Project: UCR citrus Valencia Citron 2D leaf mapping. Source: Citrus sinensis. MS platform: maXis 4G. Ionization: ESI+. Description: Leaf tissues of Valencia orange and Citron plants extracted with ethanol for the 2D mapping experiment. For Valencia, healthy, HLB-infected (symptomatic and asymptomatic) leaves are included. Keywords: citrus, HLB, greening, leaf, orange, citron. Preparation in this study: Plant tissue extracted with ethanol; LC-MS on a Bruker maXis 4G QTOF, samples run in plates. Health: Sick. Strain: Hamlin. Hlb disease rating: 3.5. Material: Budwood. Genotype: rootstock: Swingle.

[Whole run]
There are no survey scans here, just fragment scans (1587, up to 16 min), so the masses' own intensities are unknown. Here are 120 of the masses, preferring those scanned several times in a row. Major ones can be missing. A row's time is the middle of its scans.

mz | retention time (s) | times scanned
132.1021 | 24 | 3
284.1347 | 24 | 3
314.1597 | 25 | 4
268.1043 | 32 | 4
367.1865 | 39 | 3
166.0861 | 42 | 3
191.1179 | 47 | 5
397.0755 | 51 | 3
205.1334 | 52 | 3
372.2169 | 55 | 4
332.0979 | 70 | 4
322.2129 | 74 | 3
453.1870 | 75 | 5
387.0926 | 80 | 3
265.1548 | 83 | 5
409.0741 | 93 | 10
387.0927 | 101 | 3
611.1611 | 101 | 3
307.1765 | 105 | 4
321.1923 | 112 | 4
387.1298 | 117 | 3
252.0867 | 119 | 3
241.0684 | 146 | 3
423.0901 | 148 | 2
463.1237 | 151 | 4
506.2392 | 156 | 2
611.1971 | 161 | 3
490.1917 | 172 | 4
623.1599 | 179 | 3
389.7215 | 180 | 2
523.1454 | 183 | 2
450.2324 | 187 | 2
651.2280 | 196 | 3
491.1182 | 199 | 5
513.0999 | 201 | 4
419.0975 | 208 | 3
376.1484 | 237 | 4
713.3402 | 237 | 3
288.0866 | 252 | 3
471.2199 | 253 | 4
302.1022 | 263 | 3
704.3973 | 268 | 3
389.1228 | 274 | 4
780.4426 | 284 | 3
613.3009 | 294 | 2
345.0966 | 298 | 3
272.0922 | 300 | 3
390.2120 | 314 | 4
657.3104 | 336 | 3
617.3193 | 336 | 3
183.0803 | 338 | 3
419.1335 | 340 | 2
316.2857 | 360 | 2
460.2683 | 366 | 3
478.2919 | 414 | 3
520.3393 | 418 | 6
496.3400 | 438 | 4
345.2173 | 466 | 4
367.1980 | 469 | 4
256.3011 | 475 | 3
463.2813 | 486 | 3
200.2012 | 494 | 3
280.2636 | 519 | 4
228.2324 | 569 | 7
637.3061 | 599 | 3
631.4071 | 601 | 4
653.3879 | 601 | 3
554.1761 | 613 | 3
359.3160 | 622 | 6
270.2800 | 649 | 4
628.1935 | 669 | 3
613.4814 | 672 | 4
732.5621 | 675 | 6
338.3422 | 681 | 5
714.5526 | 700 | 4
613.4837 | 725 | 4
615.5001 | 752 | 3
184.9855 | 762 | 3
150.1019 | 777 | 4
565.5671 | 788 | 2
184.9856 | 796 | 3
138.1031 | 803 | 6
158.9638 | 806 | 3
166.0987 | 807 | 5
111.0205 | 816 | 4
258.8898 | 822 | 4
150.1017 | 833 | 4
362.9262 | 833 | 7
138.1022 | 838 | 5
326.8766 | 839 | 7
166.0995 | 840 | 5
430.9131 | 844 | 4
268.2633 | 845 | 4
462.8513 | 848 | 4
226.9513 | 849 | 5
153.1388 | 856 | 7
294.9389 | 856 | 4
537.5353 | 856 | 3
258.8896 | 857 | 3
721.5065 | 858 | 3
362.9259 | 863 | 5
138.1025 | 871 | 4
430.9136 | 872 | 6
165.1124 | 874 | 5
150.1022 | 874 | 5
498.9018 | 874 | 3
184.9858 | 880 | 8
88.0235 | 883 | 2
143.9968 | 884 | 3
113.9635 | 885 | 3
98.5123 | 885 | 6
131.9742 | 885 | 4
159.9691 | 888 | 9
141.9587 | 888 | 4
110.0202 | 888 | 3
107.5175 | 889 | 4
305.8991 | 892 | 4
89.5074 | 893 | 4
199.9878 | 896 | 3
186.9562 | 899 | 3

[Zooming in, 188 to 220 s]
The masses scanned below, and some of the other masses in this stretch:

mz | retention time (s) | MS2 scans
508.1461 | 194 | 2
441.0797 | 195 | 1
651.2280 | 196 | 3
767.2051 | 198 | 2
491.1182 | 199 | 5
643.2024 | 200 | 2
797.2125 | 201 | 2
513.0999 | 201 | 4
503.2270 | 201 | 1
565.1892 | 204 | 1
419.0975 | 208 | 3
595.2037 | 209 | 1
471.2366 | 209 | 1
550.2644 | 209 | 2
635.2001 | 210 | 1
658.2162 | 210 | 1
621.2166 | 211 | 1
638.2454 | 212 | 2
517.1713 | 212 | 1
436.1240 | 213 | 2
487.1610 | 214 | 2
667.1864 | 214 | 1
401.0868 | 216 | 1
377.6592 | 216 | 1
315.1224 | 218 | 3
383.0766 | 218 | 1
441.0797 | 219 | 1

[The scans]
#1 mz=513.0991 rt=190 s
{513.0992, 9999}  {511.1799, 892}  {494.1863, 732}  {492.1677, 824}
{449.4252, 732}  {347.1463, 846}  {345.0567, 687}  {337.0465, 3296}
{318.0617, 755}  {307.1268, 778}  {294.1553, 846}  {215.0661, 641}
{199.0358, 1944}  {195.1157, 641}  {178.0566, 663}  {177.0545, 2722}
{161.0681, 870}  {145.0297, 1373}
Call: Best ion formula, uncertain: C23H22NaO12+. (p = 0.60).
Annotated peaks:
- 145.0297 = C9H5O2+
- 177.0545 = C10H9O3+
- 199.0358 = C10H8NaO3+
- 215.0661 = C11H12NaO3+
- 345.0567 = C15H14NaO8+
- 513.0992 = C23H22NaO12+ precursor

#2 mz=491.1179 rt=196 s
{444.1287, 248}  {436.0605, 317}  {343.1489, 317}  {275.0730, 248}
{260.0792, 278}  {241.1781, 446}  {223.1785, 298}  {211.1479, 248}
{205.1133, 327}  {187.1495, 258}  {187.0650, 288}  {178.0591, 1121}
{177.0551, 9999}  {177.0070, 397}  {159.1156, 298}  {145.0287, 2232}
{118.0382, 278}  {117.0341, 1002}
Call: Ion C23H23O12+, likely [M+H]+ of C23H22O12; structure open. (p = 0.84). Likely class: Cinnamic acids and derivatives.
Annotated peaks:
- 117.0341 = C8H5O+
- 145.0287 = C9H5O2+
- 177.0551 = C10H9O3+

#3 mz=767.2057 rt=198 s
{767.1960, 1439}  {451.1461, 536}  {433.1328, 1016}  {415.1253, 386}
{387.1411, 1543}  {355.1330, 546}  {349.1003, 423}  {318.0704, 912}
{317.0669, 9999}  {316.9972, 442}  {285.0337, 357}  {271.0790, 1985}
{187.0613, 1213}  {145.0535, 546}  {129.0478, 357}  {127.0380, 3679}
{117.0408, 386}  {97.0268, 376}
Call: Ion C34H39O20+, likely [M+H]+ of C34H38O20; structure open. (p = 0.80).
Structure candidates for C34H38O20 [M+H]+, most likely first:
- COc1cc(-c2oc3cc(O)cc(O)c3c(=O)c2OC2OC(COC(=O)CC(C)(O)CC(=O)O)C(O)C(O)C2OC2OC(C)C(=O)C(O)C2O)ccc1O (in silico), p=0.11
- something else, p=0.89
Annotated peaks:
- 127.0380 = C6H7O3+
- 187.0613 = C8H11O5+
- 271.0790 = C12H15O7+
- 317.0669 = C16H13O7+
- 355.1330 = C24H19O3+
- 433.1328 = C18H25O12+
- 451.1461 = C18H27O13+
- 767.1960 = C34H39O20+ precursor

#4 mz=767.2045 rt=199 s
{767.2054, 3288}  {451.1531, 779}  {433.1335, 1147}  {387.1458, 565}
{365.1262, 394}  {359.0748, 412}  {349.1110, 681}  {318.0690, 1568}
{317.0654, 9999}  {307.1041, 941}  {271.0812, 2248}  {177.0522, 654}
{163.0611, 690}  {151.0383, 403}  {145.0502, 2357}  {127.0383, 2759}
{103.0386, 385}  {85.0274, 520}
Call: Ion C34H39O20+, likely [M+H]+ of C34H38O20; structure open. (p = 0.84).
Structure candidates for C34H38O20 [M+H]+, most likely first:
- COc1cc(-c2oc3cc(O)cc(O)c3c(=O)c2OC2OC(COC(=O)CC(C)(O)CC(=O)O)C(O)C(O)C2OC2OC(C)C(=O)C(O)C2O)ccc1O (in silico), p=0.11
- something else, p=0.89
Annotated peaks:
- 85.0274 = C4H5O2+
- 127.0383 = C6H7O3+
- 145.0502 = C6H9O4+
- 151.0383 = C8H7O3+
- 163.0611 = C6H11O5+
- 271.0812 = C12H15O7+
- 307.1041 = C12H19O9+
- 317.0654 = C16H13O7+
- 349.1110 = C14H21O10+
- 359.0748 = C18H15O8+
- 433.1335 = C18H25O12+
- 767.2054 = C34H39O20+ precursor

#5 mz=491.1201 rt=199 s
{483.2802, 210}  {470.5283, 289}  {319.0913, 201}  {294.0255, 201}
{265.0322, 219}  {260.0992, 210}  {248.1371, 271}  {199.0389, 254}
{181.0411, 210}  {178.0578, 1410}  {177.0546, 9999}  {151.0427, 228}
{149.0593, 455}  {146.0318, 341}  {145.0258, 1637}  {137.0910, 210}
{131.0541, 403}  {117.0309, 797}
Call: Composition C23H23O12+; not identified further. A better scan would help confirm this. (p = 0.94).
Annotated peaks:
- 149.0593 = C9H9O2+
- 177.0546 = C10H9O3+

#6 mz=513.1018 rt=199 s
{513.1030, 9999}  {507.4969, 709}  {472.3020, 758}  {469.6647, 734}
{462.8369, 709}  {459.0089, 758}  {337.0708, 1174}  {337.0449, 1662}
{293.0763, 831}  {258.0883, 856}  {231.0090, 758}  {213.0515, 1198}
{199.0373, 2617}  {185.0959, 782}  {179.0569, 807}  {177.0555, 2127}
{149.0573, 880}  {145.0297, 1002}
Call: Elutes with scan 2, and the two masses fit one molecule, C23H22O12, as [M+H]+ there and [M+Na]+ here. The ion is then C23H22NaO12+.
Annotated peaks:
- 145.0297 = C9H5O2+
- 149.0573 = C7H10NaO2+
- 177.0555 = C10H9O3+
- 185.0959 = C13H13O+
- 213.0515 = C11H10NaO3+
- 293.0763 = C16H14NaO4+
- 513.1030 = C23H22NaO12+ precursor

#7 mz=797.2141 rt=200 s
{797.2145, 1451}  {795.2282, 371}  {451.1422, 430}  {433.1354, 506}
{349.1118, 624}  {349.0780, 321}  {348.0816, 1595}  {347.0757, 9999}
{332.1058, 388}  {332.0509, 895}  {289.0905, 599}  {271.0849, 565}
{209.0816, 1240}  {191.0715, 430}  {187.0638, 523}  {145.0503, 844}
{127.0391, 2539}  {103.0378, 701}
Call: Ion C35H41O21+, likely [M+H]+ of C35H40O21; structure open. (p = 0.86).
Annotated peaks:
- 103.0378 = C4H7O3+
- 127.0391 = C6H7O3+
- 145.0503 = C6H9O4+
- 191.0715 = C11H11O3+
- 209.0816 = C11H13O4+
- 289.0905 = C12H17O8+
- 347.0757 = C17H15O8+
- 349.1118 = C14H21O10+
- 433.1354 = C18H25O12+
- 797.2145 = C35H41O21+ precursor

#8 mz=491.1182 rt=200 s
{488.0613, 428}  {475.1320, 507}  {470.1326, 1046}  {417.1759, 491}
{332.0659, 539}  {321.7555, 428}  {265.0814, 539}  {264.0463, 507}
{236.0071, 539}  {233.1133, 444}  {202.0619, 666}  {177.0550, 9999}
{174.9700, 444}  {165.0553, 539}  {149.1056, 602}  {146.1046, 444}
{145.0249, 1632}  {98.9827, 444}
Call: Best ion formula, uncertain: C23H23O12+. (p = 0.58).
Annotated peaks:
- 165.0553 = C9H9O3+
- 177.0550 = C10H9O3+

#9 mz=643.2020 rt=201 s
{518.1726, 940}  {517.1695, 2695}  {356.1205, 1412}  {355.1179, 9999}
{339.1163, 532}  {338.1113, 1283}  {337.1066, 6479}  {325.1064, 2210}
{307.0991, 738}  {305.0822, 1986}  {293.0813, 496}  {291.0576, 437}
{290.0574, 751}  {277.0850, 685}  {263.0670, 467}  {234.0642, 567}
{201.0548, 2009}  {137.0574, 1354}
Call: Composition C32H35O14+; not identified further. (p = 0.98). Likely class: 2-arylbenzofuran flavonoids.
Annotated peaks:
- 201.0548 = C12H9O3+
- 277.0850 = C18H13O3+
- 291.0576 = C7H15O12+
- 293.0813 = C18H13O4+
- 305.0822 = C19H13O4+
- 325.1064 = C19H17O5+
- 337.1066 = C20H17O5+
- 355.1179 = C20H19O6+
- 517.1695 = C26H29O11+

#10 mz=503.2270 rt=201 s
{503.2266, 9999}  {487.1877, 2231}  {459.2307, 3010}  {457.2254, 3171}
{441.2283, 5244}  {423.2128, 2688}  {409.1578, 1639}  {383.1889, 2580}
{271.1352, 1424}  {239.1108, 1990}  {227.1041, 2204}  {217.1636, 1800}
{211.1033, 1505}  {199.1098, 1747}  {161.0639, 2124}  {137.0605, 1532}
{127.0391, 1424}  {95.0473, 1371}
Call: Best ion formula, uncertain: C27H35O9+. A better scan would help confirm this.

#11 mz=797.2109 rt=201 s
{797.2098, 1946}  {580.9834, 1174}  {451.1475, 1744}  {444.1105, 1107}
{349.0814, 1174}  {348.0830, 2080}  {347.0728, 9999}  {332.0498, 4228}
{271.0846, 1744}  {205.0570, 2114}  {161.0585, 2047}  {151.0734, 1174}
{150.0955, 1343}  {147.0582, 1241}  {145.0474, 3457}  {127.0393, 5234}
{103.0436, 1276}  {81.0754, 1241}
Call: Best ion formula, uncertain: C35H41O21+. A better scan would help confirm this. (p = 0.74).
Annotated peaks:
- 127.0393 = C6H7O3+
- 161.0585 = C10H9O2+
- 451.1475 = C18H27O13+
- 797.2098 = C35H41O21+ precursor

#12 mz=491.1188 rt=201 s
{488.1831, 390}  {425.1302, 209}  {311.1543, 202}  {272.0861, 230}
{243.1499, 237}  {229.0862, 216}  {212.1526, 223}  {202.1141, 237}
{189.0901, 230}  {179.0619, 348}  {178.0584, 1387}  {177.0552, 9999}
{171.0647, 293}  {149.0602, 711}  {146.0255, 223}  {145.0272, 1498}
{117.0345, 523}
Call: Ion C23H23O12+, likely [M+H]+ of C23H22O12; structure open. (p = 0.85).
Annotated peaks:
- 117.0345 = C8H5O+
- 145.0272 = C9H5O2+
- 149.0602 = C9H9O2+
- 177.0552 = C10H9O3+

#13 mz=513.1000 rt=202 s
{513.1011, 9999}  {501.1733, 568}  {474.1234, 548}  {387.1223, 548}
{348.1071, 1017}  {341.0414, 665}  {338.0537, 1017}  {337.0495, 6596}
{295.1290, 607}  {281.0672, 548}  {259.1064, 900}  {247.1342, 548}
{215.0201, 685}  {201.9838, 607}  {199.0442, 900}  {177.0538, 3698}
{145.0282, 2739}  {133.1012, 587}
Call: Elutes with scan 2, and together they fit one molecule, C23H22O12, as [M+H]+ there and [M+Na]+ here. So this ion is probably C23H22NaO12+.
Annotated peaks:
- 133.1012 = C10H13+
- 145.0282 = C9H5O2+
- 177.0538 = C10H9O3+
- 199.0442 = C5H11O8+
- 215.0201 = C8H7O7+
- 247.1342 = C15H19O3+
- 281.0672 = C13H13O7+
- 513.1011 = C23H22NaO12+ precursor

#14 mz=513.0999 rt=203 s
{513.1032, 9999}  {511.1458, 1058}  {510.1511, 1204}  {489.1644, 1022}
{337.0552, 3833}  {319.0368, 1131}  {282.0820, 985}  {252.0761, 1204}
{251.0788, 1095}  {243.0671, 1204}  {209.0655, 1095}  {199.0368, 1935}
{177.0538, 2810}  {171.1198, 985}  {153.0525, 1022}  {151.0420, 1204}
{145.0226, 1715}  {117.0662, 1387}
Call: Elutes with scan 2, and the two masses fit one molecule, C23H22O12, as [M+H]+ there and [M+Na]+ here. That would make the ion C23H22NaO12+.

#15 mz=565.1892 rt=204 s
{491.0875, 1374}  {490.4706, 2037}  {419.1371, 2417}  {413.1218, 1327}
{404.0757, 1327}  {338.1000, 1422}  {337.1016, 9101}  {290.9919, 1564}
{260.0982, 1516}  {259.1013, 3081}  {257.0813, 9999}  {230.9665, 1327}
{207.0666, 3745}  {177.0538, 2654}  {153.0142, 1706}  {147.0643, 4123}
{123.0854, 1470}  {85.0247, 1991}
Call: Ion C27H33O13+, likely [M+H]+ of C27H32O13; structure open. A better scan would help confirm this. (p = 0.92).
Structure candidates for C27H32O13 [M+H]+, most likely first:
- Pinocembrin 7-rhamnosylglucoside, CC1OC(OC2C(Oc3cc(O)c4c(c3)OC(c3ccccc3)CC4=O)OC(CO)C(O)C2O)C(O)C(O)C1O, p=0.10
- CC1OC(OCC2OC(Oc3cc(O)c4c(c3)OC(c3ccccc3)CC4=O)C(O)C(O)C2O)C(O)C(O)C1O, p=0.07
- something else, p=0.83
Annotated peaks:
- 147.0643 = C6H11O4+
- 177.0538 = C10H9O3+
- 207.0666 = C11H11O4+
- 257.0813 = C15H13O4+
- 259.1013 = C8H19O9+
- 413.1218 = C22H21O8+
- 419.1371 = C21H23O9+

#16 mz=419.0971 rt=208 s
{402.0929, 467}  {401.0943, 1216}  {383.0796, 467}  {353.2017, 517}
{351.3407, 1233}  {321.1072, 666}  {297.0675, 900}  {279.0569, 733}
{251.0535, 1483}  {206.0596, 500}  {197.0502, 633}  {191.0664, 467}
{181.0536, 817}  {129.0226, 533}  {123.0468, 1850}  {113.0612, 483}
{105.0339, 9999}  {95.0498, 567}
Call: Best ion formula, uncertain: C20H19O10+. A better scan would help confirm this. (p = 0.79).
Annotated peaks:
- 95.0498 = C6H7O+
- 105.0339 = C7H5O+
- 251.0535 = C12H11O6+

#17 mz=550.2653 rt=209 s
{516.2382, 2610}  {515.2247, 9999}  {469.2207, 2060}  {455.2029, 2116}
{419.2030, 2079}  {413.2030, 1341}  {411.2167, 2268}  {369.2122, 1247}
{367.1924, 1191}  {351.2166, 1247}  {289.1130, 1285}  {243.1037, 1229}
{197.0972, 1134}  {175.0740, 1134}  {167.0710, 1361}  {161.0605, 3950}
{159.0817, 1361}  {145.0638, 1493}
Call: Best ion formula, uncertain: C28H40NO10+. Another ion of the same compound would help confirm this. (p = 0.71).
Annotated peaks:
- 145.0638 = C10H9O+
- 159.0817 = C11H11O+
- 161.0605 = C10H9O2+
- 167.0710 = C9H11O3+
- 175.0740 = C11H11O2+
- 197.0972 = C14H13O+
- 289.1130 = C9H21O10+
- 351.2166 = C20H31O5+
- 369.2122 = C16H33O9+
- 411.2167 = C25H31O5+
- 419.2030 = C23H31O7+
- 455.2029 = C26H31O7+
- 469.2207 = C27H33O7+
- 515.2247 = C28H35O9+

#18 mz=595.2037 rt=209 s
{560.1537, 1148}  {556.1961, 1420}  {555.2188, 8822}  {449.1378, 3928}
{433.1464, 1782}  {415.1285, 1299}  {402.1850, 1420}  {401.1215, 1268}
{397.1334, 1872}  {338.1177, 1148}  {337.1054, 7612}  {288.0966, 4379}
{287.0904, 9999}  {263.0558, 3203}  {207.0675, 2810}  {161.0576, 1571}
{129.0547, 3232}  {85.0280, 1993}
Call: Composition C28H35O14+; not identified further. (p = 0.93).
Structure candidates for C28H34O14 [M+H]+, most likely first:
- 2',6'-Dihydroxy-4-methoxychalcone-4'-O-neohesperid, COc1ccc(C=CC(=O)c2c(O)cc(OC3OC(CO)C(O)C(O)C3OC3OC(C)C(O)C(O)C3O)cc2O)cc1, p=0.12
- something else, p=0.88
Annotated peaks:
- 85.0280 = C4H5O2+
- 129.0547 = C6H9O3+
- 263.0558 = C13H11O6+
- 287.0904 = C16H15O5+
- 337.1054 = C20H17O5+
- 397.1334 = C15H25O12+
- 401.1215 = C21H21O8+
- 433.1464 = C22H25O9+

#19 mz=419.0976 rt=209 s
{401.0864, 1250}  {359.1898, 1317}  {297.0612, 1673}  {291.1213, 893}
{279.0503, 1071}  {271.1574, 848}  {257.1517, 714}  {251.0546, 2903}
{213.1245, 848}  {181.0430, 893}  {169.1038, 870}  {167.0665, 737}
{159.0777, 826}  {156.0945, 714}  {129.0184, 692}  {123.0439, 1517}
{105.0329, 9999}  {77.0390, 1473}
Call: Best ion formula, uncertain: C20H19O10+. (p = 0.58).
Annotated peaks:
- 77.0390 = C6H5+
- 105.0329 = C7H5O+
- 123.0439 = C7H7O2+
- 129.0184 = C5H5O4+
- 251.0546 = C12H11O6+
- 279.0503 = C13H11O7+
- 297.0612 = C13H13O8+
- 401.0864 = C20H17O9+

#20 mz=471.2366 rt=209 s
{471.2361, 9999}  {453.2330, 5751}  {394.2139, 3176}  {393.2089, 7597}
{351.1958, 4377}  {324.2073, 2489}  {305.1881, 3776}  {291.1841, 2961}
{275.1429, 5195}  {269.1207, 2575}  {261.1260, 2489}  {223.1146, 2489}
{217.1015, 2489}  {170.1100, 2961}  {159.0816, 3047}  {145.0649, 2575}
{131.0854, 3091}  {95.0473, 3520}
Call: Best ion formula, uncertain: C27H35O7+. (p = 0.65).
Annotated peaks:
- 131.0854 = C10H11+
- 145.0649 = C10H9O+
- 159.0816 = C11H11O+
- 217.1015 = C17H13+
- 261.1260 = C19H17O+
- 275.1429 = C20H19O+
- 305.1881 = C22H25O+
- 351.1958 = C23H27O3+
- 393.2089 = C25H29O4+
- 471.2361 = C27H35O7+ precursor

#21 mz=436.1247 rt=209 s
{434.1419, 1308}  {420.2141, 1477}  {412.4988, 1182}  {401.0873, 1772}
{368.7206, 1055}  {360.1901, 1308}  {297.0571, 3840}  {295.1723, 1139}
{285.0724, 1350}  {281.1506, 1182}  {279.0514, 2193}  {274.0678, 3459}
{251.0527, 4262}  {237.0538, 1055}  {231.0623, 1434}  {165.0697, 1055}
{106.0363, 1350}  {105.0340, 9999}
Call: Ion C20H22NO10+, likely [M+NH4]+ of C20H18O10; structure open. A better scan would help confirm this. (p = 0.92).
Structure candidates for C20H18O10 [M+NH4]+, most likely first:
- O=C(OC(C(=O)O)C(O)C(O)C(OC(=O)c1ccccc1)C(=O)O)c1ccccc1 (in silico), p=0.12
- O=C(OC(C(=O)O)C(O)C(OC(=O)c1ccccc1)C(O)C(=O)O)c1ccccc1 (in silico), p=0.03
- something else, p=0.85
Annotated peaks:
- 105.0340 = C7H5O+
- 165.0697 = C13H9+
- 237.0538 = C15H9O3+
- 251.0527 = C12H11O6+
- 279.0514 = C13H11O7+
- 401.0873 = C20H17O9+

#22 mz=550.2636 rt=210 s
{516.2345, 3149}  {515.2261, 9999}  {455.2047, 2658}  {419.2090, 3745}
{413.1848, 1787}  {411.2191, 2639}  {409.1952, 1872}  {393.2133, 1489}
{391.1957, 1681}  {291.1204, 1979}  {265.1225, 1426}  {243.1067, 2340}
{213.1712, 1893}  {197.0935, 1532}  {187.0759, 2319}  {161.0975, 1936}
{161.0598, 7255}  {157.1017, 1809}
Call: Best ion formula, uncertain: C28H40NO10+. (p = 0.56).
Annotated peaks:
- 157.1017 = C12H13+
- 161.0598 = C10H9O2+
- 187.0759 = C12H11O2+
- 243.1067 = C8H19O8+
- 265.1225 = C18H17O2+
- 291.1204 = C16H19O5+
- 391.1957 = C18H31O9+
- 393.2133 = C18H33O9+
- 455.2047 = C26H31O7+
- 515.2261 = C28H35O9+

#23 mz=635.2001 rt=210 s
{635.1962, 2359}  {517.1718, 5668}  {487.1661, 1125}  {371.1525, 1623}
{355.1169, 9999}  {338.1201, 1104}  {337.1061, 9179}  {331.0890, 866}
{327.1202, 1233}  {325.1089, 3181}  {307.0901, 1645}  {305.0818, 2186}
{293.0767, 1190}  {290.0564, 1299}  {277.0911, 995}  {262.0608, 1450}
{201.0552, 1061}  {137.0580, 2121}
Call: Best ion formula, uncertain: C30H35O15+. (p = 0.60).
Annotated peaks:
- 201.0552 = C12H9O3+
- 277.0911 = C11H17O8+
- 305.0818 = C19H13O4+
- 325.1089 = C19H17O5+
- 327.1202 = C19H19O5+
- 331.0890 = C10H19O12+
- 337.1061 = C20H17O5+
- 355.1169 = C20H19O6+
- 371.1525 = C14H27O11+
- 517.1718 = C26H29O11+
- 635.1962 = C30H35O15+ precursor

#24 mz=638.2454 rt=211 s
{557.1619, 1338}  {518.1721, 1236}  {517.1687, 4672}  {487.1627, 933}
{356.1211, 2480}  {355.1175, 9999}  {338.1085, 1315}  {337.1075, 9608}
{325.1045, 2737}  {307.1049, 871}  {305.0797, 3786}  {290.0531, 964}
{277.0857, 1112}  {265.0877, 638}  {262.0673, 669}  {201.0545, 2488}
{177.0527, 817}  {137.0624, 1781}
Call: [M+NH4]+ of C30H36O14; a weak lead is COc1cc(C2Oc3c(OC)cc(C=CC(=O)OCC4OC(OC(C)(C)C(=O)O)C(O)C(O)C4O)cc3C2CO)ccc1O or something close to it. (p = 0.68).
Structure candidates for C30H36O14 [M+NH4]+, most likely first:
- COc1cc(C2Oc3c(OC)cc(C=CC(=O)OCC4OC(OC(C)(C)C(=O)O)C(O)C(O)C4O)cc3C2CO)ccc1O, p=0.18
- something else, p=0.82
Annotated peaks:
- 201.0545 = C12H9O3+
- 277.0857 = C18H13O3+
- 290.0531 = C10H12NO9+
- 305.0797 = C19H13O4+
- 325.1045 = C19H17O5+
- 337.1075 = C20H17O5+
- 355.1175 = C20H19O6+
- 517.1687 = C26H29O11+
- 557.1619 = C28H29O12+

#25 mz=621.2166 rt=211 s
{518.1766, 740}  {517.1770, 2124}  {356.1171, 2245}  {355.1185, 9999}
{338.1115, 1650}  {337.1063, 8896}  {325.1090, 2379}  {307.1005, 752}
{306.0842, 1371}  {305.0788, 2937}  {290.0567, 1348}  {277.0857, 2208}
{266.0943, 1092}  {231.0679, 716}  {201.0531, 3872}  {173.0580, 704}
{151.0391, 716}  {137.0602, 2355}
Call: Comes out with scan 24, and together they fit one molecule, C30H36O14, as [M+NH4]+ there and [M+H]+ here. [M+H]+ of C30H36O14; a weak lead is COc1cc(C2Oc3c(OC)cc(C=CC(=O)OCC4OC(OC(C)(C)C(=O)O)C(O)C(O)C4O)cc3C2CO)ccc1O or something close to it. (p = 0.55). Likely class: 2-arylbenzofuran flavonoids.
Annotated peaks:
- 137.0602 = C8H9O2+
- 151.0391 = C8H7O3+
- 173.0580 = C11H9O2+
- 201.0531 = C12H9O3+
- 277.0857 = C18H13O3+
- 305.0788 = C19H13O4+
- 307.1005 = C12H19O9+
- 325.1090 = C19H17O5+
- 337.1063 = C20H17O5+
- 355.1185 = C20H19O6+

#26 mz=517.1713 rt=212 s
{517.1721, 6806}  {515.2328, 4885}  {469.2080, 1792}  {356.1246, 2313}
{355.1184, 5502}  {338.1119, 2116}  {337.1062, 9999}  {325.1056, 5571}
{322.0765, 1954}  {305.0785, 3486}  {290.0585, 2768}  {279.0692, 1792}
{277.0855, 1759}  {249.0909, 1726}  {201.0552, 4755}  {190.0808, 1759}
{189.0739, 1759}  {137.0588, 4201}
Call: Best ion formula, uncertain: C26H29O11+. (p = 0.88).
Annotated peaks:
- 137.0588 = C8H9O2+
- 189.0739 = C8H13O5+
- 201.0552 = C12H9O3+
- 249.0909 = C17H13O2+
- 277.0855 = C18H13O3+
- 279.0692 = C10H15O9+
- 305.0785 = C19H13O4+
- 325.1056 = C19H17O5+
- 337.1062 = C20H17O5+
- 355.1184 = C20H19O6+
- 517.1721 = C26H29O11+ precursor

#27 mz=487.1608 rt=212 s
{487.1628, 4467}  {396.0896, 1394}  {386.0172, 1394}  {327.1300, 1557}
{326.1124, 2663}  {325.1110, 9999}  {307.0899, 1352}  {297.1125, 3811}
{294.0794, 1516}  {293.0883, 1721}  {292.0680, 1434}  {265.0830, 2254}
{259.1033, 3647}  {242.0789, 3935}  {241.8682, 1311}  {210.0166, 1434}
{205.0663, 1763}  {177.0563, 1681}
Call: Best ion formula, uncertain: C25H27O10+. A better scan would help confirm this.

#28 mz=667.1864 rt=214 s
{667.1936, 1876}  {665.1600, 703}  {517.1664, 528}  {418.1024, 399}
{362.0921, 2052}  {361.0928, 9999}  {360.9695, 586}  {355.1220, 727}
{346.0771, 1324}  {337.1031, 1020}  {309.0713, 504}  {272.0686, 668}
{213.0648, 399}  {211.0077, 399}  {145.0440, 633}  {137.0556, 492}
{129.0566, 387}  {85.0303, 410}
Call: Ion C30H35O17+, likely [M+H]+ of C30H34O17; structure open. (p = 0.79). Likely class: Flavonoids.
Structure candidates for C30H34O17 [M+H]+, most likely first:
- Sudachiin C, COc1cc(-c2cc(=O)c3c(O)c(OC)c(OC4OC(COC(=O)CC(C)(O)COC=O)C(O)C(O)C4O)c(OC)c3o2)ccc1O, p=0.10
- Sudachiin B, COc1cc(-c2cc(=O)c3c(O)c(OC)c(O)c(OC)c3o2)ccc1OC1OC(COC(=O)CC(C)(O)COC=O)C(O)C(O)C1O, p=0.09
- COc1cc(-c2cc(=O)c3c(O)c(OC)c(OC4OC(COC(=O)CC(C)(O)CC(=O)O)C(O)C(O)C4O)c(OC)c3o2)ccc1O, p=0.06
- something else, p=0.75
Annotated peaks:
- 355.1220 = C13H23O11+
- 361.0928 = C18H17O8+
- 517.1664 = C26H29O11+
- 667.1936 = C30H35O17+ precursor

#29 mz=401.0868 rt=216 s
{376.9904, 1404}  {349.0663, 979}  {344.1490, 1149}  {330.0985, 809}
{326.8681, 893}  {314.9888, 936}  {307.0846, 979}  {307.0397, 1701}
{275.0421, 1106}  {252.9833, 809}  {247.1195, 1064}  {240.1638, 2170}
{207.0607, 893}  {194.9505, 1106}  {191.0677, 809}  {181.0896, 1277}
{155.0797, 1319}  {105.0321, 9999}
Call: Best ion formula, uncertain: C20H17O9+. Another ion of the same compound would help confirm this. Some main peaks are unassigned, so the spectrum may be mixed.

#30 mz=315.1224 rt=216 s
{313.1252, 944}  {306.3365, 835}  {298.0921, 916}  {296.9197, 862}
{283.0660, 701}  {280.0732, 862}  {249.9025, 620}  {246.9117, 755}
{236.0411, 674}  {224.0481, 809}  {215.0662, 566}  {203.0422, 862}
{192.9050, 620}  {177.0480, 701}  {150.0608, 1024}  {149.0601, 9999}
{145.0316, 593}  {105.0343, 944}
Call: [M+H]+ of C18H18O5; a weak lead is Diethylene glycol dibenzoate, O=C(OCCOCCOC(=O)c1ccccc1)c1ccccc1 or something close to it. (p = 0.58).
Structure candidates for C18H18O5 [M+H]+, most likely first:
- Diethylene glycol dibenzoate, O=C(OCCOCCOC(=O)c1ccccc1)c1ccccc1, p=0.43
- something else, p=0.57
Annotated peaks:
- 105.0343 = C7H5O+
- 149.0601 = C9H9O2+

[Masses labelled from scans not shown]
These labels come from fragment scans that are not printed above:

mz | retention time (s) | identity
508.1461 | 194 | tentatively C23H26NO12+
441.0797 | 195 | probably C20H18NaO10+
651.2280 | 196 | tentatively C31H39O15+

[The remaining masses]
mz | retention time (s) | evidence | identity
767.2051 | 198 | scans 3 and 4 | probably C34H38O20 [M+H]+
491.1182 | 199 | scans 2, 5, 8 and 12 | probably C23H22O12 [M+H]+
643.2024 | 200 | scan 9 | C32H35O14+
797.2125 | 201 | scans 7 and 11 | probably C35H40O21 [M+H]+
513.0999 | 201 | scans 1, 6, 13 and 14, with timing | probably [M+Na]+ of the molecule that gives 491.1182 (C23H22O12)
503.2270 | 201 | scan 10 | tentatively C27H35O9+
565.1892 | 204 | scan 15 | probably C27H32O13 [M+H]+
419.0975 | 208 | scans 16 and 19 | tentatively C20H19O10+
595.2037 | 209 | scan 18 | C28H35O14+
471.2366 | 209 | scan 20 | tentatively C27H35O7+
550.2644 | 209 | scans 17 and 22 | tentatively C28H40NO10+
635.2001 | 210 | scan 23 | tentatively C30H35O15+
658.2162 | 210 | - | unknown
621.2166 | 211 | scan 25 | tentatively COc1cc(C2Oc3c(OC)cc(C=CC(=O)OCC4OC(OC(C)(C)C(=O)O)C(O)C(O)C4O)cc3C2CO)ccc1O or an isomer, C30H36O14 [M+H]+
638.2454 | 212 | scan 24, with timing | probably [M+NH4]+ of the molecule that gives 621.2166 (C30H36O14)
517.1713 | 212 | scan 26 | tentatively C26H29O11+
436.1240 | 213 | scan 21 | probably C20H18O10 [M+NH4]+
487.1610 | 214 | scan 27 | tentatively C25H27O10+
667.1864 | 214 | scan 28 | probably C30H34O17 [M+H]+
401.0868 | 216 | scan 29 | tentatively C20H17O9+ (the spectrum may be mixed)
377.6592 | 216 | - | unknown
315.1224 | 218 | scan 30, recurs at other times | tentatively Diethylene glycol dibenzoate or an isomer, C18H18O5 [M+H]+, usually a lab contaminant (perhaps background, or a peak's tail)
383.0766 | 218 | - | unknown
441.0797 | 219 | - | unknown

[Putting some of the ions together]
- At 199 s, 2 masses probably come from one molecule, C23H22O12: 491.1182 [M+H]+ and 513.0999 [M+Na]+.
- At 211 s, 2 masses probably come from one molecule, tentatively COc1cc(C2Oc3c(OC)cc(C=CC(=O)OCC4OC(OC(C)(C)C(=O)O)C(O)C(O)C4O)cc3C2CO)ccc1O or an isomer (C30H36O14): 621.2166 [M+H]+ and 638.2454 [M+NH4]+.